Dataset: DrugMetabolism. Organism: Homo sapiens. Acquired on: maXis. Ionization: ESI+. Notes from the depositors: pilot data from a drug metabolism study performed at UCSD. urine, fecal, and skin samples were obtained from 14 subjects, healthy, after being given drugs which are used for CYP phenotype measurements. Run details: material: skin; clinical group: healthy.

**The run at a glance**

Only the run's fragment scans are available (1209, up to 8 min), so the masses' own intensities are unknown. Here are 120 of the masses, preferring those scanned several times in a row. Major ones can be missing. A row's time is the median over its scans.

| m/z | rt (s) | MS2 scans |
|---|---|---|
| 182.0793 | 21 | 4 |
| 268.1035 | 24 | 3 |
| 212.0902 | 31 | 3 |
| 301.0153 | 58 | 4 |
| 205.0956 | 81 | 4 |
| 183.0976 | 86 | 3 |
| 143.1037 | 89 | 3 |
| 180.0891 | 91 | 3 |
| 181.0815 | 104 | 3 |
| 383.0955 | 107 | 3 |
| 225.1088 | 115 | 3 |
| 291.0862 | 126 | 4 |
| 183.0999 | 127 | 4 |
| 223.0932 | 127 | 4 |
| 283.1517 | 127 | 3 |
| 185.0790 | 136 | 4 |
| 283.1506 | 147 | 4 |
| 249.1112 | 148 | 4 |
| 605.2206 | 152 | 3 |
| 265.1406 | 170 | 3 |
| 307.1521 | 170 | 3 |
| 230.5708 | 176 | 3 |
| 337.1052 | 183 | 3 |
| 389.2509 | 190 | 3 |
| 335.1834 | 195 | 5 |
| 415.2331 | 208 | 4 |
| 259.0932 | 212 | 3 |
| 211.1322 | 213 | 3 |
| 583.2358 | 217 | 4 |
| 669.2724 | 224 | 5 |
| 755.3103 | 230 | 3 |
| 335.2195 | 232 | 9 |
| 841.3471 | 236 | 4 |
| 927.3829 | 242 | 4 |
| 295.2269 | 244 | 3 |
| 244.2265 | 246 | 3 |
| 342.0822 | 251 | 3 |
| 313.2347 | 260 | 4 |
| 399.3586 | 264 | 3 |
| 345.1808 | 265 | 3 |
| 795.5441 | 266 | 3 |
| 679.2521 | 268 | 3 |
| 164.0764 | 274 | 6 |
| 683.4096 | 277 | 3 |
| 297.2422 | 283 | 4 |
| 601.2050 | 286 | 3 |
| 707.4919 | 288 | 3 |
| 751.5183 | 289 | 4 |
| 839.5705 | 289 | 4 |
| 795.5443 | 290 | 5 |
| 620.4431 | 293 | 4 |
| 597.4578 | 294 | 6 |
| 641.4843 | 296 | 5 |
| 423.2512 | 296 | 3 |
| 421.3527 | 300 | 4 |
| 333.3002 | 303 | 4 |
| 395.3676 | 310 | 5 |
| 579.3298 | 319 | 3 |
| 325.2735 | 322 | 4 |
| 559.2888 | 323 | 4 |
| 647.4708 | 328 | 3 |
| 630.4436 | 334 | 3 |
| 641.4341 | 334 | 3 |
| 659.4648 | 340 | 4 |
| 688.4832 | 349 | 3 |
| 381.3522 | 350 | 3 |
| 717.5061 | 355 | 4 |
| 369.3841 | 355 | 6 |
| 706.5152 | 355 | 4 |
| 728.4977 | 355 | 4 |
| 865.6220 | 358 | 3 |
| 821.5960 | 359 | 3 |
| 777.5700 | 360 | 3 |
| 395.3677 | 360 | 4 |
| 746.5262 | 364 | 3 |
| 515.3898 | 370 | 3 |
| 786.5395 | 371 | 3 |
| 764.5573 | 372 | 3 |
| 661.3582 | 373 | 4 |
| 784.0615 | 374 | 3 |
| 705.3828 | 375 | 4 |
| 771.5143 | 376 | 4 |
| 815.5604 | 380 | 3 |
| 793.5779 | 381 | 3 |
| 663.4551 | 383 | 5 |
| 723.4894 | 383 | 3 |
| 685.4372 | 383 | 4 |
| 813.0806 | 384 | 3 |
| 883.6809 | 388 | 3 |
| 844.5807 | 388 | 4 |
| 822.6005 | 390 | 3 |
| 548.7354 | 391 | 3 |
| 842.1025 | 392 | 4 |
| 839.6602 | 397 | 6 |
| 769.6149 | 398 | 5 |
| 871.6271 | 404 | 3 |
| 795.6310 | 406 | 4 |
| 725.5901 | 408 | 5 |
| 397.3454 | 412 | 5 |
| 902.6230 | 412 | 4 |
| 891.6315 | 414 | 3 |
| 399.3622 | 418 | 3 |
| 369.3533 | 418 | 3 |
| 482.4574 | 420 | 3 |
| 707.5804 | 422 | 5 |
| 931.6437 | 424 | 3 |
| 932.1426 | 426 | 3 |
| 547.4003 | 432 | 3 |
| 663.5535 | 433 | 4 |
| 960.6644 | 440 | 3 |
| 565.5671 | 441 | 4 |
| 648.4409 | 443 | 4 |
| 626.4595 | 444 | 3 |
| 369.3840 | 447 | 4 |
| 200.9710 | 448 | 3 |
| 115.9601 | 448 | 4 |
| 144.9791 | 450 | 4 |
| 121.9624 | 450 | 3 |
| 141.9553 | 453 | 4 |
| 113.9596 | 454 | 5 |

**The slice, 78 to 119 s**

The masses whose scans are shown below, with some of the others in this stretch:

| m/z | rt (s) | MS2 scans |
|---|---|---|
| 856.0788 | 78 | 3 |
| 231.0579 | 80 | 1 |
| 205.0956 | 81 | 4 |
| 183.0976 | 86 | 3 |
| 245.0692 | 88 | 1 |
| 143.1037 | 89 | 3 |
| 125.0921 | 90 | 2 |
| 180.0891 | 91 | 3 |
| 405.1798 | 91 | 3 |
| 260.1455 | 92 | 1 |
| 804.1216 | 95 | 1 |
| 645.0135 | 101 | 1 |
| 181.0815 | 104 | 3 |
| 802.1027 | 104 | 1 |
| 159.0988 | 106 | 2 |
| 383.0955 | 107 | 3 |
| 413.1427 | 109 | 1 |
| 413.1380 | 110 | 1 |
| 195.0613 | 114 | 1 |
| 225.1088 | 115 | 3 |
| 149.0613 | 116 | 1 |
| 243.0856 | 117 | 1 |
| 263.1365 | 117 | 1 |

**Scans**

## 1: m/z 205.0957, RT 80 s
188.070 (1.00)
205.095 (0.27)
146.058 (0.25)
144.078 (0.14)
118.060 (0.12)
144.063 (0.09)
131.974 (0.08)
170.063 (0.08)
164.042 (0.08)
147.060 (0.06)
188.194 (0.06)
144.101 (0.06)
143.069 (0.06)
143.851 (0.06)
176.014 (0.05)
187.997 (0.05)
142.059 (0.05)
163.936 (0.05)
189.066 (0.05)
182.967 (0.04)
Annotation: Precursor loses NH3 to 188.070. Likely Tryptophan, NC(Cc1c[nH]c2ccccc12)C(=O)O (C11H12N2O2, [M+H]+). (p = 0.89). Likely class: Indoles and derivatives.
Ranked candidates for C11H12N2O2 [M+H]+: Tryptophan, NC(Cc1c[nH]c2ccccc12)C(=O)O, p=0.89; none of these, p=0.11

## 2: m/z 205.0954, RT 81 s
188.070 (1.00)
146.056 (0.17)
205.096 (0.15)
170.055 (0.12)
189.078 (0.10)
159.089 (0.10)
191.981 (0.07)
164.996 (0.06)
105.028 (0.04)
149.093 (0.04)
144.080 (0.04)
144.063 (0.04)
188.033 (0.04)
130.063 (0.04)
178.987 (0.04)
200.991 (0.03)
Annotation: Likely Tryptophan, NC(Cc1c[nH]c2ccccc12)C(=O)O (C11H12N2O2, [M+H]+). A better scan would help confirm this. (p = 0.72).
Ranked candidates for C11H12N2O2 [M+H]+: Tryptophan, NC(Cc1c[nH]c2ccccc12)C(=O)O, p=0.72; none of these, p=0.28

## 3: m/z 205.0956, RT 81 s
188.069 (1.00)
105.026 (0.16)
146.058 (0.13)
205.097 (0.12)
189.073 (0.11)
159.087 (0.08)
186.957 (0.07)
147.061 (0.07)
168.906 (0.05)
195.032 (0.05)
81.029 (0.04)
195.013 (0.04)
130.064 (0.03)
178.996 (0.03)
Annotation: Precursor loses NH3 to 188.069. [M+H]+ of C11H12N2O2; a weak lead is Tryptophan, NC(Cc1c[nH]c2ccccc12)C(=O)O or something close to it. A better scan would help confirm this. (p = 0.62).
Ranked candidates for C11H12N2O2 [M+H]+: Tryptophan, NC(Cc1c[nH]c2ccccc12)C(=O)O, p=0.41; 2-(1H-indol-3-ylmethylamino)acetic acid, O=C(O)CNCc1c[nH]c2ccccc12, p=0.09; none of these, p=0.50

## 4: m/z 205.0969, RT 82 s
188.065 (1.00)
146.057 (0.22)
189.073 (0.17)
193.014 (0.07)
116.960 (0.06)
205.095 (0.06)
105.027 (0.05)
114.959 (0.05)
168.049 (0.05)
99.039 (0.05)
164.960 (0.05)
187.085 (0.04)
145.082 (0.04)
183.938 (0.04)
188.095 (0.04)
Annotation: Composition C11H13N2O2+; not identified further. A better scan would help confirm this. Some main peaks are unassigned, so the spectrum may be mixed.

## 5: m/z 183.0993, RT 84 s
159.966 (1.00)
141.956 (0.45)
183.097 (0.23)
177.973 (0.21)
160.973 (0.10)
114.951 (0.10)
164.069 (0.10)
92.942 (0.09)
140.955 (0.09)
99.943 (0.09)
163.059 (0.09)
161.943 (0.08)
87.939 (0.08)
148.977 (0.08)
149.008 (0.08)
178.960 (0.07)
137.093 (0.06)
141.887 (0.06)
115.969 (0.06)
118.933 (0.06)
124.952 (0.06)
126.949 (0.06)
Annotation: Likely inorganic or metal-containing ion. A better scan would help confirm this. (p = 0.78)

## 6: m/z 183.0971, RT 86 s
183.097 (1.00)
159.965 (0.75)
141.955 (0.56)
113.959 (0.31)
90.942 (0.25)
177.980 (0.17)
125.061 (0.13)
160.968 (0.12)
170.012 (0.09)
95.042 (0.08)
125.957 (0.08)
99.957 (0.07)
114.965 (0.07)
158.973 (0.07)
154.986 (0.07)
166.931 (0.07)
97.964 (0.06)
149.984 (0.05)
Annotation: Likely inorganic or metal-containing ion. (p = 0.80)

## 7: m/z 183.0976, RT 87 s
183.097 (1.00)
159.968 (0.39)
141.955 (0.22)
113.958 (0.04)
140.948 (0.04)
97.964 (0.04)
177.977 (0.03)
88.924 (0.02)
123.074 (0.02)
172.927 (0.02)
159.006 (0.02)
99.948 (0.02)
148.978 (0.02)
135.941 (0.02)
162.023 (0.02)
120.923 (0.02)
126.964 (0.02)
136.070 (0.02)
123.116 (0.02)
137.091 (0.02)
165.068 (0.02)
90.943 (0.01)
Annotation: Likely inorganic or metal-containing ion. (p = 0.80)

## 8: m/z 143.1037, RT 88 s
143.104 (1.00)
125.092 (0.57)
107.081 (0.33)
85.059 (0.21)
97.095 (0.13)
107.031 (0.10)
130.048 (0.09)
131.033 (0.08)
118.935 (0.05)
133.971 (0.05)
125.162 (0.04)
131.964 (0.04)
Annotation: Precursor loses H2O to 125.092, 2 H2O to 107.081. Ion formula probably C6H16NaO2+. This ion alone may not settle the call. (p = 0.79)

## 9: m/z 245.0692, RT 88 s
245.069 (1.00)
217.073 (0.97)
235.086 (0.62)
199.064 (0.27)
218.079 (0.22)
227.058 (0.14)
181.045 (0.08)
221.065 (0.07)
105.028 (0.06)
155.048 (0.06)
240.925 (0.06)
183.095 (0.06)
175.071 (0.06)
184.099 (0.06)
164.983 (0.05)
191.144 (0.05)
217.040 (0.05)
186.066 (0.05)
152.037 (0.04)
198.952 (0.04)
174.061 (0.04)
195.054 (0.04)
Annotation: Precursor loses H2O to 227.058, CO to 217.073, CH2O2 to 199.064.

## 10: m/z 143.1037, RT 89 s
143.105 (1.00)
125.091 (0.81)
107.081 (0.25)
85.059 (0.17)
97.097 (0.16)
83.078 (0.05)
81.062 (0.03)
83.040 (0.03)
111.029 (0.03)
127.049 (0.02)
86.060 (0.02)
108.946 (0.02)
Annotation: Precursor loses CH2O2 to 97.097. Ion formula probably C6H16NaO2+. This ion alone may not settle the call.

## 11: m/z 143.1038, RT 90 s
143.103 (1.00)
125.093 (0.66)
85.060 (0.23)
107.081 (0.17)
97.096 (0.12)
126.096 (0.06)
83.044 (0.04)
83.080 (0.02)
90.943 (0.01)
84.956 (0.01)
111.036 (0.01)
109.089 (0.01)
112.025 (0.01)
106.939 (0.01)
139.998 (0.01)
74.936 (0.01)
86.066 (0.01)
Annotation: Precursor loses H2O to 125.093. Ion formula probably C6H16NaO2+. This ion alone may not settle the call. (p = 0.84)

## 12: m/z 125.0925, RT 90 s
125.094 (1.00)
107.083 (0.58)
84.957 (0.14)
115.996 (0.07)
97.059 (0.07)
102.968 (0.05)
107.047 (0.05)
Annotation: Ion formula probably C6H14NaO+. (p = 0.69).
Ranked candidates for C6H14O [M+Na]+: 2-Hexanol, CCCCC(C)O, p=0.17; 1-Hexanol, CCCCCCO, p=0.16; 3-Hexanol, CCCC(O)CC, p=0.07; Ethyl tert-butyl ether, CCOC(C)(C)C, p=0.04; 3-Methyl-2-pentanol, CCC(C)C(C)O, p=0.03; none of these, p=0.53

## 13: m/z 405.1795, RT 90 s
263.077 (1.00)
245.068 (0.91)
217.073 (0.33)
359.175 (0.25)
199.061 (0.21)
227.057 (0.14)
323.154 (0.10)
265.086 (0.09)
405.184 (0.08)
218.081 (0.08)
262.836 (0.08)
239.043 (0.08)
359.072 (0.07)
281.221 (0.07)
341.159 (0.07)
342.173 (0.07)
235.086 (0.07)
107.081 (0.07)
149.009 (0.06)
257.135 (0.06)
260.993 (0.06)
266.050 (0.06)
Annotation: Precursor loses CH2O2 to 359.175. Ion formula probably C24H25N2O4+. A better scan would help confirm this. (p = 0.76)

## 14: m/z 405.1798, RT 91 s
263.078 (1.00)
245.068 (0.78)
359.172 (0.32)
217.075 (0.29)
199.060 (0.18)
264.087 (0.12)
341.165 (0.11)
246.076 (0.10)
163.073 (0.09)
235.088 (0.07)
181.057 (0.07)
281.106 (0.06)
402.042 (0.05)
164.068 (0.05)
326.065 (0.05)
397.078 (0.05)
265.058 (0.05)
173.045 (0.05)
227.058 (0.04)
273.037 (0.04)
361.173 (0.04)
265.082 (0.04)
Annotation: Precursor loses CH2O2 to 359.172, CH2O2 + H2O to 341.165. Ion formula probably C24H25N2O4+. A better scan would help confirm this. (p = 0.73)

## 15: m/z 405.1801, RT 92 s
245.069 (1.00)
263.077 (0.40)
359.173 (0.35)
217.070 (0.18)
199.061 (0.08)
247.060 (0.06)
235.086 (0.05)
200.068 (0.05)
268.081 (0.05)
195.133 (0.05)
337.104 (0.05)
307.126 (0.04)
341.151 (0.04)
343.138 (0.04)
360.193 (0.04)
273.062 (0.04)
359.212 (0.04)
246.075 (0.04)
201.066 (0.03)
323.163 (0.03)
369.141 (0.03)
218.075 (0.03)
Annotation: Precursor loses CH2O2 to 359.173. Ion formula probably C24H25N2O4+. A better scan would help confirm this. (p = 0.72)

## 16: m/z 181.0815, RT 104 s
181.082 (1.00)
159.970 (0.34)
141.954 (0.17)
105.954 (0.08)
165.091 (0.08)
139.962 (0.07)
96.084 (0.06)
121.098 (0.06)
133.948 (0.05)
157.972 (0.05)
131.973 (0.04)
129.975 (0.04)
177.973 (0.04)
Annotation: Likely inorganic or metal-containing ion. A better scan would help confirm this. (p = 0.63)

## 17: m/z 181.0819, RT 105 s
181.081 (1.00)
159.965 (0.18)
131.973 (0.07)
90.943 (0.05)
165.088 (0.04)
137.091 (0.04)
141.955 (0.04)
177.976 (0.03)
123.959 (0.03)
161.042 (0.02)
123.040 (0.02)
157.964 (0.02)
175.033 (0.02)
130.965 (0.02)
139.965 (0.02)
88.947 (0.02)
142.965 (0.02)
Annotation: Likely inorganic or metal-containing ion. A better scan would help confirm this. (p = 0.76)

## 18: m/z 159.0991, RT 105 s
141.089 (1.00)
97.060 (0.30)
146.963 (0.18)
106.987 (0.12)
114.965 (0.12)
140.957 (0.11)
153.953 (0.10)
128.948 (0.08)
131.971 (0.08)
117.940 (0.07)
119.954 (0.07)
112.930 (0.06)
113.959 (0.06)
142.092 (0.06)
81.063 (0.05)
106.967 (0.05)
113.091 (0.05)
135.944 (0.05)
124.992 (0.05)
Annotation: Precursor loses H2O to 141.089. Ion formula probably C6H16NaO3+. This ion alone may not settle the call. (p = 0.65)

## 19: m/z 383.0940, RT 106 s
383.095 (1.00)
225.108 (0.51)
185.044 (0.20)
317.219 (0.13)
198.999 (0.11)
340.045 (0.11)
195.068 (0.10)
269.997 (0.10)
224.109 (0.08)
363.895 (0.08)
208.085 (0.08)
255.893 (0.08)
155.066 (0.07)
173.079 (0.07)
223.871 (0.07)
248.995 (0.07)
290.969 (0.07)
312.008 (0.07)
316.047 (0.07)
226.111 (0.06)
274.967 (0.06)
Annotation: Ion formula probably C15H20NaO10+. A better scan would help confirm this.

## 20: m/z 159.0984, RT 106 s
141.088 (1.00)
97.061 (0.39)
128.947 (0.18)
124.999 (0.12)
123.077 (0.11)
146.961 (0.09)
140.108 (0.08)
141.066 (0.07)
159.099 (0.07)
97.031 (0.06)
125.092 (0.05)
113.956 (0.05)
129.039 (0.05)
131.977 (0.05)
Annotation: Precursor loses H2O to 141.088, 2 H2O to 123.077. Ion formula probably C6H16NaO3+. This ion alone may not settle the call. (p = 0.57)

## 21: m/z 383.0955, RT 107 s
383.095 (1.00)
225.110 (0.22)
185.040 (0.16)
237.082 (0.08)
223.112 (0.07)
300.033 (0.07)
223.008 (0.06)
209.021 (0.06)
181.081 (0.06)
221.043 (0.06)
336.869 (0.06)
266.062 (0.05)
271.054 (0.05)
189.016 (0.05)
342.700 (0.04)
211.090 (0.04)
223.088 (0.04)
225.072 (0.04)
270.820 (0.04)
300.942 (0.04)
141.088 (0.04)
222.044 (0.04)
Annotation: Precursor loses C6H10O5 to 221.043. Ion formula probably C15H20NaO10+. A better scan would help confirm this. (p = 0.77)

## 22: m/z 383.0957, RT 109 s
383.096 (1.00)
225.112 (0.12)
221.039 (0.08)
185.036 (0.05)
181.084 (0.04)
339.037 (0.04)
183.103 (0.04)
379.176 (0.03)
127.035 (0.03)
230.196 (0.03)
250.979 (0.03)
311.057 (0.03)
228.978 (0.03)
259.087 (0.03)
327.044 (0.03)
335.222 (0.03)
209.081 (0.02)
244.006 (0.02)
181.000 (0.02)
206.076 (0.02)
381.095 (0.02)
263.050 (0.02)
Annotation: Ion formula probably C15H20NaO10+. A better scan would help confirm this. (p = 0.80)

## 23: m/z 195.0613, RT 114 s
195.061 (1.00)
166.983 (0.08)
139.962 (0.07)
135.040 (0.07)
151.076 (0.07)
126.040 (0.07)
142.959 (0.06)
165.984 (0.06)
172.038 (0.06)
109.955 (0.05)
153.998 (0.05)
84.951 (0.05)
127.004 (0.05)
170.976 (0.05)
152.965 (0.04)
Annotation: Precursor loses C2H4O2 to 135.040. Ion formula probably C8H12NaO4+. A better scan would help confirm this.

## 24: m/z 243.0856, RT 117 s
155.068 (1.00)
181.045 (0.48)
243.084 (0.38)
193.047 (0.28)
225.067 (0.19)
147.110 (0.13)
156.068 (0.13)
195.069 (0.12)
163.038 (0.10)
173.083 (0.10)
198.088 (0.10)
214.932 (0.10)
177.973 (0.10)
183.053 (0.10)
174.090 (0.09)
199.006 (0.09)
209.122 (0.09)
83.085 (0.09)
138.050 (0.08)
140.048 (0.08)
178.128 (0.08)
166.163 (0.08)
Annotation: Composition C11H15O6+; not identified further. A better scan would help confirm this. (p = 0.93).
Ranked candidates for C11H14O6 [M+H]+: 2,3-dihydroxy-1-(4-hydroxy-3,5-dimethoxyphenyl)propan-1-one, COc1cc(C(=O)C(O)CO)cc(OC)c1O, p=0.07; 3,3-dihydroxy-1-(4-hydroxy-3,5-dimethoxyphenyl)propan-1-one, COc1cc(C(=O)CC(O)O)cc(OC)c1O, p=0.03; COC1=CC(C(C)=O)(C(=O)O)CC(OC)=C1O, p=0.03; none of these, p=0.87

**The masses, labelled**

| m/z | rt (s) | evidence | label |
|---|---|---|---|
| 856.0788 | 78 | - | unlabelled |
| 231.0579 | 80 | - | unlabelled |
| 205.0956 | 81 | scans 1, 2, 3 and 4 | likely Tryptophan, C11H12N2O2 [M+H]+ |
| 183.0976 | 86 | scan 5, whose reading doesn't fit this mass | unlabelled |
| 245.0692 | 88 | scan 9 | unlabelled |
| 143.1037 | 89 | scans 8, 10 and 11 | tentatively C6H16NaO2+ |
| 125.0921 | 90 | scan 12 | tentatively C6H14NaO+ |
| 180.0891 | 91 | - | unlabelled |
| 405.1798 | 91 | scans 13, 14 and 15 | tentatively C24H25N2O4+ |
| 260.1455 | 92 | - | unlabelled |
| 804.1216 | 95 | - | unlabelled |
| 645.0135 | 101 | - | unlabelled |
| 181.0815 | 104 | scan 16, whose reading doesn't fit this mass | unlabelled |
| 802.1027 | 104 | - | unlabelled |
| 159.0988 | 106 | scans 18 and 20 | tentatively C6H16NaO3+ |
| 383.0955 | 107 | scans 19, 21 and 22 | tentatively C15H20NaO10+ |
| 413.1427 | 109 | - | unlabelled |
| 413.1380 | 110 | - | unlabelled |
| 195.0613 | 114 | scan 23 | tentatively C8H12NaO4+ |
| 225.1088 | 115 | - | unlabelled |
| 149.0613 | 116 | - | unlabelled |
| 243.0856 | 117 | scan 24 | probably C11H15O6+ |
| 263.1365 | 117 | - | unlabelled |